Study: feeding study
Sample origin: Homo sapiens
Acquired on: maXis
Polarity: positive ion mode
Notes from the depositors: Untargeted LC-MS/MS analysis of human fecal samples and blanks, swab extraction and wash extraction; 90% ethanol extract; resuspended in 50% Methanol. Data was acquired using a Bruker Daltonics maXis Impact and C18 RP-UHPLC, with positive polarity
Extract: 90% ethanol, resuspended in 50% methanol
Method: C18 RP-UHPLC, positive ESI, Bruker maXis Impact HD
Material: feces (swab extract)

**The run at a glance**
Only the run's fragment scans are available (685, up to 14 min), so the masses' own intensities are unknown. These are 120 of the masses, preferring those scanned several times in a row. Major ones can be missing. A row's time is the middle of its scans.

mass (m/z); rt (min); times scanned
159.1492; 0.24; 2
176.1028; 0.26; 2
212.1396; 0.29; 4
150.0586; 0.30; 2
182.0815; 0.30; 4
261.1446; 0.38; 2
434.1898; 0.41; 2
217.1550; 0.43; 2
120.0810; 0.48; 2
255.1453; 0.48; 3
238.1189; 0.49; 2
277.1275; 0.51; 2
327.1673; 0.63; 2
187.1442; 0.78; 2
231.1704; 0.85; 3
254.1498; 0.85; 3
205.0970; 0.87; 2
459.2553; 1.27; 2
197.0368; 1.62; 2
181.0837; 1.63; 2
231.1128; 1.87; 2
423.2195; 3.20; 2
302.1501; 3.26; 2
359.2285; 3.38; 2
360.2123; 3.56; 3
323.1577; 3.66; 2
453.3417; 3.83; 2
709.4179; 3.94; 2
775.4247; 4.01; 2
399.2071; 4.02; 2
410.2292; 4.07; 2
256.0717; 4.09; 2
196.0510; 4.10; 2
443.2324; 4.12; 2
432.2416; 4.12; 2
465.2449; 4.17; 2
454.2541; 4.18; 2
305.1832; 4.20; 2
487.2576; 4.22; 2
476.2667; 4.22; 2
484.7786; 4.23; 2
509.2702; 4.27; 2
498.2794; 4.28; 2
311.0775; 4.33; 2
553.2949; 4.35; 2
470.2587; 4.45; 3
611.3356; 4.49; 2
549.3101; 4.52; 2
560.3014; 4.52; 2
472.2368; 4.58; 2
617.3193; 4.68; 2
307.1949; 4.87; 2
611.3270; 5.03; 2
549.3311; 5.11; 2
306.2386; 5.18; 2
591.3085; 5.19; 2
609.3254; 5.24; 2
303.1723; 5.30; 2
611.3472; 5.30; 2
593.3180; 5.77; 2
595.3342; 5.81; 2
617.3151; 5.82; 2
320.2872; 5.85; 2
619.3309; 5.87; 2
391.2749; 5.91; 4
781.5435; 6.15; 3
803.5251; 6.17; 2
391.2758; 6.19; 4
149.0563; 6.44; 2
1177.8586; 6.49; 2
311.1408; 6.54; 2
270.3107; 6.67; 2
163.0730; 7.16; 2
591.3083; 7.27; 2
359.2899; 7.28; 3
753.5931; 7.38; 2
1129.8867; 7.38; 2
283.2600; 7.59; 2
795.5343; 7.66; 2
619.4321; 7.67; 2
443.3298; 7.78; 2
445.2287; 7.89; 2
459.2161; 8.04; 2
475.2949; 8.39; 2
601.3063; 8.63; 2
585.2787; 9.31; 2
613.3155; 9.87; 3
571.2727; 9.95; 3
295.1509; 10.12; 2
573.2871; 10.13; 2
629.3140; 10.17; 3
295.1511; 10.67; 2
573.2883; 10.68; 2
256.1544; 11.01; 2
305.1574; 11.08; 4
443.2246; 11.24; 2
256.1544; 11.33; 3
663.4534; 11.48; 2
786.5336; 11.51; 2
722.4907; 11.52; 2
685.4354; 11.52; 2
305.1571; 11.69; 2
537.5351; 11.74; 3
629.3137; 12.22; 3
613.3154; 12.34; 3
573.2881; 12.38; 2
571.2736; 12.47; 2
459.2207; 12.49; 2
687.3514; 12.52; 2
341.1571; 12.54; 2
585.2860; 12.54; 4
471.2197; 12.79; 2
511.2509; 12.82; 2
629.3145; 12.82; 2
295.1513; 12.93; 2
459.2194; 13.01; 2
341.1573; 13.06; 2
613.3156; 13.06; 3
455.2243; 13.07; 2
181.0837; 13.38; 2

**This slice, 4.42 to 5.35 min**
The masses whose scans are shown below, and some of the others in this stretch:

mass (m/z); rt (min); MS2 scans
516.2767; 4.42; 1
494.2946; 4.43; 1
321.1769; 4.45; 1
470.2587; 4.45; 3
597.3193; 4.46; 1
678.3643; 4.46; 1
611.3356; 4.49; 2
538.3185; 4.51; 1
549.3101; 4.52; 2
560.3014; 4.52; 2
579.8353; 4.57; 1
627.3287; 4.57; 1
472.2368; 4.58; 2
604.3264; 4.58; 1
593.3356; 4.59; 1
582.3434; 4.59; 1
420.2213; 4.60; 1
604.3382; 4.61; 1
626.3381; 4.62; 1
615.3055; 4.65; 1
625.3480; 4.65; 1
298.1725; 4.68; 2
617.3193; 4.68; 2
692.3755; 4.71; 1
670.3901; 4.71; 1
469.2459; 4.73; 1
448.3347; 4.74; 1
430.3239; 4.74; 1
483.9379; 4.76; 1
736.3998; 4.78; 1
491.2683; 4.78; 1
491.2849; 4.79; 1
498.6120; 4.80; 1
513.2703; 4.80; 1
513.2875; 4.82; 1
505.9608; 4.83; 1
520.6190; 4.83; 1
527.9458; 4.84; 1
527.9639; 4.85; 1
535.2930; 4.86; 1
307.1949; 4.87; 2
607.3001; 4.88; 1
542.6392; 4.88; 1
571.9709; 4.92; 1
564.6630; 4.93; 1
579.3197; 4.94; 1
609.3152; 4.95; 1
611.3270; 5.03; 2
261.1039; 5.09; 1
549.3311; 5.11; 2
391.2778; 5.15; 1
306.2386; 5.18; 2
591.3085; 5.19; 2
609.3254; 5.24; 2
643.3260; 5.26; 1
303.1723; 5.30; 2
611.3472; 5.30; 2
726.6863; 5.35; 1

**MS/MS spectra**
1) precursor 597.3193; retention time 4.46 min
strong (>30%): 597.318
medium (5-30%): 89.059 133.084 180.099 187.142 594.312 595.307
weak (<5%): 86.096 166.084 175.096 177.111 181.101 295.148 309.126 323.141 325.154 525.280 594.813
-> Small ions: 89.059 C4H9O2+, 86.096 C5H12N+. Possible markers: 89.059 (polyethylene glycol unit).

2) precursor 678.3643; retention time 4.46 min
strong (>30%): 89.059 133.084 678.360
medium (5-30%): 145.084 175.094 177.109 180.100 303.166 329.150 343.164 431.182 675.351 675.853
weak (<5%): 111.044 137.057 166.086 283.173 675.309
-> Small ions: 89.059 C4H9O2+. Possible markers: 89.059 (polyethylene glycol unit).

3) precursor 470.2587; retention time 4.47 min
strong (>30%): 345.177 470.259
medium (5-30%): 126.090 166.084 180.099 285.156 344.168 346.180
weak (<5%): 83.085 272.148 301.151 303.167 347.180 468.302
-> Candidate ion formulas, none certain: C24H40NO6S+ 0.09.

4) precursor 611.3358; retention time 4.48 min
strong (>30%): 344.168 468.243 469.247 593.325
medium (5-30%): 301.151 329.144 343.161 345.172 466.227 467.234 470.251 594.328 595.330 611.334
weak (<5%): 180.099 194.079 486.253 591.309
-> Likely formula C33H44N4O7 ([M+H]+, ion C33H45N4O7+). The selected precursor is its M+2 isotope peak. Estimated probability 0.81.

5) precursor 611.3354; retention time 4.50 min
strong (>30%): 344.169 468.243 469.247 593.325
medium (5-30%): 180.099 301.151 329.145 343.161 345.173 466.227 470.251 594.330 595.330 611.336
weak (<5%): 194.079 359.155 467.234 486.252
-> Likely formula C33H44N4O7 ([M+H]+, ion C33H45N4O7+). The selected precursor is its M+2 isotope peak. Estimated probability 0.84.

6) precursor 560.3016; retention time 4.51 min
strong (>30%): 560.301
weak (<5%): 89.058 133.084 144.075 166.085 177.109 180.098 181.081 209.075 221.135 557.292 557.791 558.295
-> Small ions: 144.075 C5H10N3O2+, 89.058 C4H9O2+. Possible markers: 89.058 (polyethylene glycol unit).

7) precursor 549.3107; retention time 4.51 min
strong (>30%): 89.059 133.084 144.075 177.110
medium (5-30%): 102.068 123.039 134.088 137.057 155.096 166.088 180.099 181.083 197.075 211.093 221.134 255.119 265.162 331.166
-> Small ions: 89.059 C4H9O2+. Possible markers: 89.059 (polyethylene glycol unit).

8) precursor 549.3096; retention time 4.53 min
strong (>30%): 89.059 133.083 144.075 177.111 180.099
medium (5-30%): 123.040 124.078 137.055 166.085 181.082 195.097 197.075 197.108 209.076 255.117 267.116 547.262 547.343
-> Ion formula probably C23H49O14+. This scan alone may not settle the call. Much of the strong signal is not assigned to this ion.

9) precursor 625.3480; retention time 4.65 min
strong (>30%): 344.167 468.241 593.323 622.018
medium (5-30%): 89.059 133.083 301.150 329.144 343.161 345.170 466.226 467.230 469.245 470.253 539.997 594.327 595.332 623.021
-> Neutral losses: CH4O to 593.323. Small ions: 89.059 C4H9O2+.

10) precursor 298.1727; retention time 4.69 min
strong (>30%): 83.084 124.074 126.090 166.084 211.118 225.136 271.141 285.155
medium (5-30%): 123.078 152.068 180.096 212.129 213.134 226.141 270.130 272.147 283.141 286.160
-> Small ions: 83.084 C6H11+.

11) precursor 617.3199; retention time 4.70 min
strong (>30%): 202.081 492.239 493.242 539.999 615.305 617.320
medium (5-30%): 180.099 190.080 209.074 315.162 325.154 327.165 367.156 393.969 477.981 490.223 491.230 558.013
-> Ion formula probably C33H44N4NaO6+. The selected precursor is its M+2 isotope peak. Estimated probability 0.51.

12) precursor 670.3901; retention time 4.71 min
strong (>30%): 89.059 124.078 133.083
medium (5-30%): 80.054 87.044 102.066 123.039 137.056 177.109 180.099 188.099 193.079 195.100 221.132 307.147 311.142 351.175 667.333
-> Small ions: 89.059 C4H9O2+, 87.044 C4H7O2+. Possible markers: 89.059 (polyethylene glycol unit).

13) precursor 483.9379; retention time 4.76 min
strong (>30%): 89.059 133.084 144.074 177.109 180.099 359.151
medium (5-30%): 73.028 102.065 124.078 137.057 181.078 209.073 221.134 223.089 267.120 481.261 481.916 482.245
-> Small ions: 89.059 C4H9O2+, 73.028 C3H5O2+. Possible markers: 89.059 (polyethylene glycol unit).

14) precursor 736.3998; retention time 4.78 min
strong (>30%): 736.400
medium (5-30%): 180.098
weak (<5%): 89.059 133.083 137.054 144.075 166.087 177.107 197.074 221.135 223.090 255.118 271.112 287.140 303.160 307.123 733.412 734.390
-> Small ions: 144.075 C5H10N3O2+, 89.059 C4H9O2+. Possible markers: 89.059 (polyethylene glycol unit).

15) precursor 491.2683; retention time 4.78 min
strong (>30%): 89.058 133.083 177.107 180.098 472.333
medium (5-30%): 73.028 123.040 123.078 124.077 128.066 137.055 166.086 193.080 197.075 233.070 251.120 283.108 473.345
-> Small ions: 89.058 C4H9O2+, 73.028 C3H5O2+. Possible markers: 89.058 (polyethylene glycol unit).

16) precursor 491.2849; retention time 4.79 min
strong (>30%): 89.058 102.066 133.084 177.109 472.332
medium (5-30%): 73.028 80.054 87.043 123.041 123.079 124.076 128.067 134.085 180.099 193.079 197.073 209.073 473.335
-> Small ions: 89.058 C4H9O2+, 87.043 C4H7O2+, 73.028 C3H5O2+. Possible markers: 89.058 (polyethylene glycol unit).

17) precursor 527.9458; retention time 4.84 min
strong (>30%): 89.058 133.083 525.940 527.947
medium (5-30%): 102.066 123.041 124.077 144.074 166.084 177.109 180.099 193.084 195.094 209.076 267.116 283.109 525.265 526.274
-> Small ions: 124.077 C7H10NO+, 89.058 C4H9O2+. Possible markers: 89.058 (polyethylene glycol unit).

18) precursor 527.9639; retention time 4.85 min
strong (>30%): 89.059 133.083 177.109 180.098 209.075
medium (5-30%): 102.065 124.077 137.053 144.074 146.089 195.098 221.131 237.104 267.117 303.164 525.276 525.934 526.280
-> Small ions: 89.059 C4H9O2+. Possible markers: 89.059 (polyethylene glycol unit).

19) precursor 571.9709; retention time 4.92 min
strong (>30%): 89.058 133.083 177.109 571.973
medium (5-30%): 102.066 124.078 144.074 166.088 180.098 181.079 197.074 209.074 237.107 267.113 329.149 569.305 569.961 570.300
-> Small ions: 89.058 C4H9O2+. Possible markers: 89.058 (polyethylene glycol unit).

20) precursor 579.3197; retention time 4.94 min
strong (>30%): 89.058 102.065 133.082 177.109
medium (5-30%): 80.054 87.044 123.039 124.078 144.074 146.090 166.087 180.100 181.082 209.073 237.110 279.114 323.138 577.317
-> Small ions: 89.058 C4H9O2+, 87.044 C4H7O2+. Possible markers: 89.058 (polyethylene glycol unit).

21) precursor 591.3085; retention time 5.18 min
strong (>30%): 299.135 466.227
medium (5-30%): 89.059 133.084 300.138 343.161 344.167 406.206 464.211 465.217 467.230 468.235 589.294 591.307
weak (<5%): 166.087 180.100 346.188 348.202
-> Ion formula probably C31H47N2O7S+. This spectrum alone may not be enough to confirm it. Estimated probability 0.52.
Fragment ions:
- m/z 591.307 C31H47N2O7S+ precursor
- m/z 466.227 C24H36NO6S+ (loss of C7H11NO)
- m/z 464.211 C24H34NO6S+ (loss of C7H13NO)
- m/z 406.206 C22H32NO4S+ (loss of C9H15NO3)

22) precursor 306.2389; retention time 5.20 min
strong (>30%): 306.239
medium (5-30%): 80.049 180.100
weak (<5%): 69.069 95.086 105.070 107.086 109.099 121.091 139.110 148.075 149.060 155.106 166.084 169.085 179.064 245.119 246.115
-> Small ions: 105.070 C8H9+, 95.086 C7H11+, 69.069 C5H9+.

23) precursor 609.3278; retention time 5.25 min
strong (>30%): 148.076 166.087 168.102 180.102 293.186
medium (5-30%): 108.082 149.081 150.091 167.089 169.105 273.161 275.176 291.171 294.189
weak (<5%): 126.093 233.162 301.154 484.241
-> Likely formula C33H44N4O7 ([M+H]+, ion C33H45N4O7+). Estimated probability 0.87. Class: Tetrapyrroles and derivatives.
Fragment ions:
- m/z 484.241 C26H34N3O6+ (loss of C7H11NO)
- m/z 293.186 C16H25N2O3+
- m/z 291.171 C16H23N2O3+
- m/z 275.176 C16H23N2O2+
- m/z 180.102 C10H14NO2+
- m/z 168.102 C9H14NO2+
- m/z 166.087 C9H12NO2+
- m/z 150.091 C9H12NO+
- m/z 148.076 C9H10NO+
- m/z 108.082 C7H10N+
Candidates for C33H44N4O7 [M+H]+, with the chance of each:
- 10% CCC1=C(C)C(Cc2[nH]c(Cc3[nH]c(CC4NC(=O)C(C)=C4CCO)c(C)c3CCC(=O)O)c(CCC(=O)O)c2C)NC1=O
- 90% something else

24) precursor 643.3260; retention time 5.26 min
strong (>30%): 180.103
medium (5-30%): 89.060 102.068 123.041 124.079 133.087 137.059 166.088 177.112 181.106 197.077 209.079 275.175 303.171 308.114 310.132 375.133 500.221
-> Ion formula probably C28H47N6O11+. This spectrum alone may not be enough to confirm it. Estimated probability 0.58.
Fragment ions:
- m/z 500.221 C22H34N3O10+ (loss of C6H13N3O)
- m/z 375.133 C10H23N4O11+
- m/z 303.171 C17H23N2O3+
- m/z 275.175 C16H23N2O2+
- m/z 180.103 C10H14NO2+
- m/z 166.088 C9H12NO2+
- m/z 133.087 C6H13O3+
- m/z 89.060 C4H9O2+

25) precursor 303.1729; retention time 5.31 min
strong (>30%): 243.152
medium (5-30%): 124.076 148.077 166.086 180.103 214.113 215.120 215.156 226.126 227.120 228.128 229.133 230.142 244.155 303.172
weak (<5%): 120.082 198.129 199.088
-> Ion formula C17H23N2O3+; adduct and structure open. This scan alone may not settle the call.

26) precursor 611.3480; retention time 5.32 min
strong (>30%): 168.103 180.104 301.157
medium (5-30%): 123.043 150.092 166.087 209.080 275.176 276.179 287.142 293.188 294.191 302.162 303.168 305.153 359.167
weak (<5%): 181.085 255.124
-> Likely formula C33H46N4O7 ([M+H]+, ion C33H47N4O7+). This scan alone may not settle the call. Estimated probability 0.79.
Fragment ions:
- m/z 359.167 C24H23O3+
- m/z 305.153 C21H21O2+
- m/z 275.176 C16H23N2O2+
- m/z 180.104 C10H14NO2+
- m/z 168.103 C9H14NO2+
- m/z 166.087 C9H12NO2+
- m/z 150.092 C9H12NO+

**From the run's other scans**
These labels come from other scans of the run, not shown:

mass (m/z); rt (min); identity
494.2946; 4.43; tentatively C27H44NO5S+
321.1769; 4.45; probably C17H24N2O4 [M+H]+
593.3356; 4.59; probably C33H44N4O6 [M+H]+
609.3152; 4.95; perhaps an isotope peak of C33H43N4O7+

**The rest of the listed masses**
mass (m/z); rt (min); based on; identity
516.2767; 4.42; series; likely a PEG-type polymer or detergent, in a series 44.026 Da apart in neutral mass
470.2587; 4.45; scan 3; unassigned
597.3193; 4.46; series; likely a PEG-type polymer or detergent, in a series 44.026 Da apart in neutral mass
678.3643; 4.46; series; likely a PEG-type polymer or detergent, in a series 44.026 Da apart in neutral mass
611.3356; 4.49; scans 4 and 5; perhaps an isotope peak of C33H45N4O7+
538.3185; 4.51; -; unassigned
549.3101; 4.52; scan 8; tentatively C23H49O14+ (the spectrum may be mixed)
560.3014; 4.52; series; likely a PEG-type polymer or detergent, in a series 44.026 Da apart in neutral mass
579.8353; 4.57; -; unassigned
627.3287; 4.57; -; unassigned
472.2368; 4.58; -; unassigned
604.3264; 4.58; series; likely a PEG-type polymer or detergent, in a series 44.026 Da apart in neutral mass
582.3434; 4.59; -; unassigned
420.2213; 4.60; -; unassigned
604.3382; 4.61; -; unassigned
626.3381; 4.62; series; likely a PEG-type polymer or detergent, in a series 44.026 Da apart in neutral mass
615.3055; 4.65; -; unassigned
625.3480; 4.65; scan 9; unassigned
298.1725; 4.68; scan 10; unassigned
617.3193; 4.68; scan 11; perhaps an isotope peak of C33H44N4NaO6+
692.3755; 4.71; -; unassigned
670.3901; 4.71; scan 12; unassigned
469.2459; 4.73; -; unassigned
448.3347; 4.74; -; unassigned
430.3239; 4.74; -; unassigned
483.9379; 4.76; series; likely a PEG-type polymer or detergent, in a series 44.026 Da apart in neutral mass
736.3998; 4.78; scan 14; unassigned
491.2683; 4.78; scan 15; unassigned
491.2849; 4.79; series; likely a PEG-type polymer or detergent, in a series 44.026 Da apart in neutral mass
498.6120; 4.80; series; likely a PEG-type polymer or detergent, in a series 44.026 Da apart in neutral mass
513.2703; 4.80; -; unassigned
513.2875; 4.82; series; likely a PEG-type polymer or detergent, in a series 44.026 Da apart in neutral mass
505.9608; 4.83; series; likely a PEG-type polymer or detergent, in a series 44.026 Da apart in neutral mass
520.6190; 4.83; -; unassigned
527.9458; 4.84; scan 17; unassigned
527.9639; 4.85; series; likely a PEG-type polymer or detergent, in a series 44.026 Da apart in neutral mass
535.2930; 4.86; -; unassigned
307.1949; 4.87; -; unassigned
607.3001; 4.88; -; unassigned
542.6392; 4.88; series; likely a PEG-type polymer or detergent, in a series 44.026 Da apart in neutral mass
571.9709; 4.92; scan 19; unassigned
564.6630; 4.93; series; likely a PEG-type polymer or detergent, in a series 44.026 Da apart in neutral mass
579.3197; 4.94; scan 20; unassigned
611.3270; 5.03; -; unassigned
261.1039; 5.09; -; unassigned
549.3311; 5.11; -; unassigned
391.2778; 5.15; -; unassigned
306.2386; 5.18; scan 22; unassigned
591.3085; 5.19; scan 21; tentatively C31H47N2O7S+
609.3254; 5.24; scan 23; probably C33H44N4O7 [M+H]+
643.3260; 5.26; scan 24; tentatively C28H47N6O11+
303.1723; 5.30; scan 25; probably C17H23N2O3+
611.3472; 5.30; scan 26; probably C33H46N4O7 [M+H]+
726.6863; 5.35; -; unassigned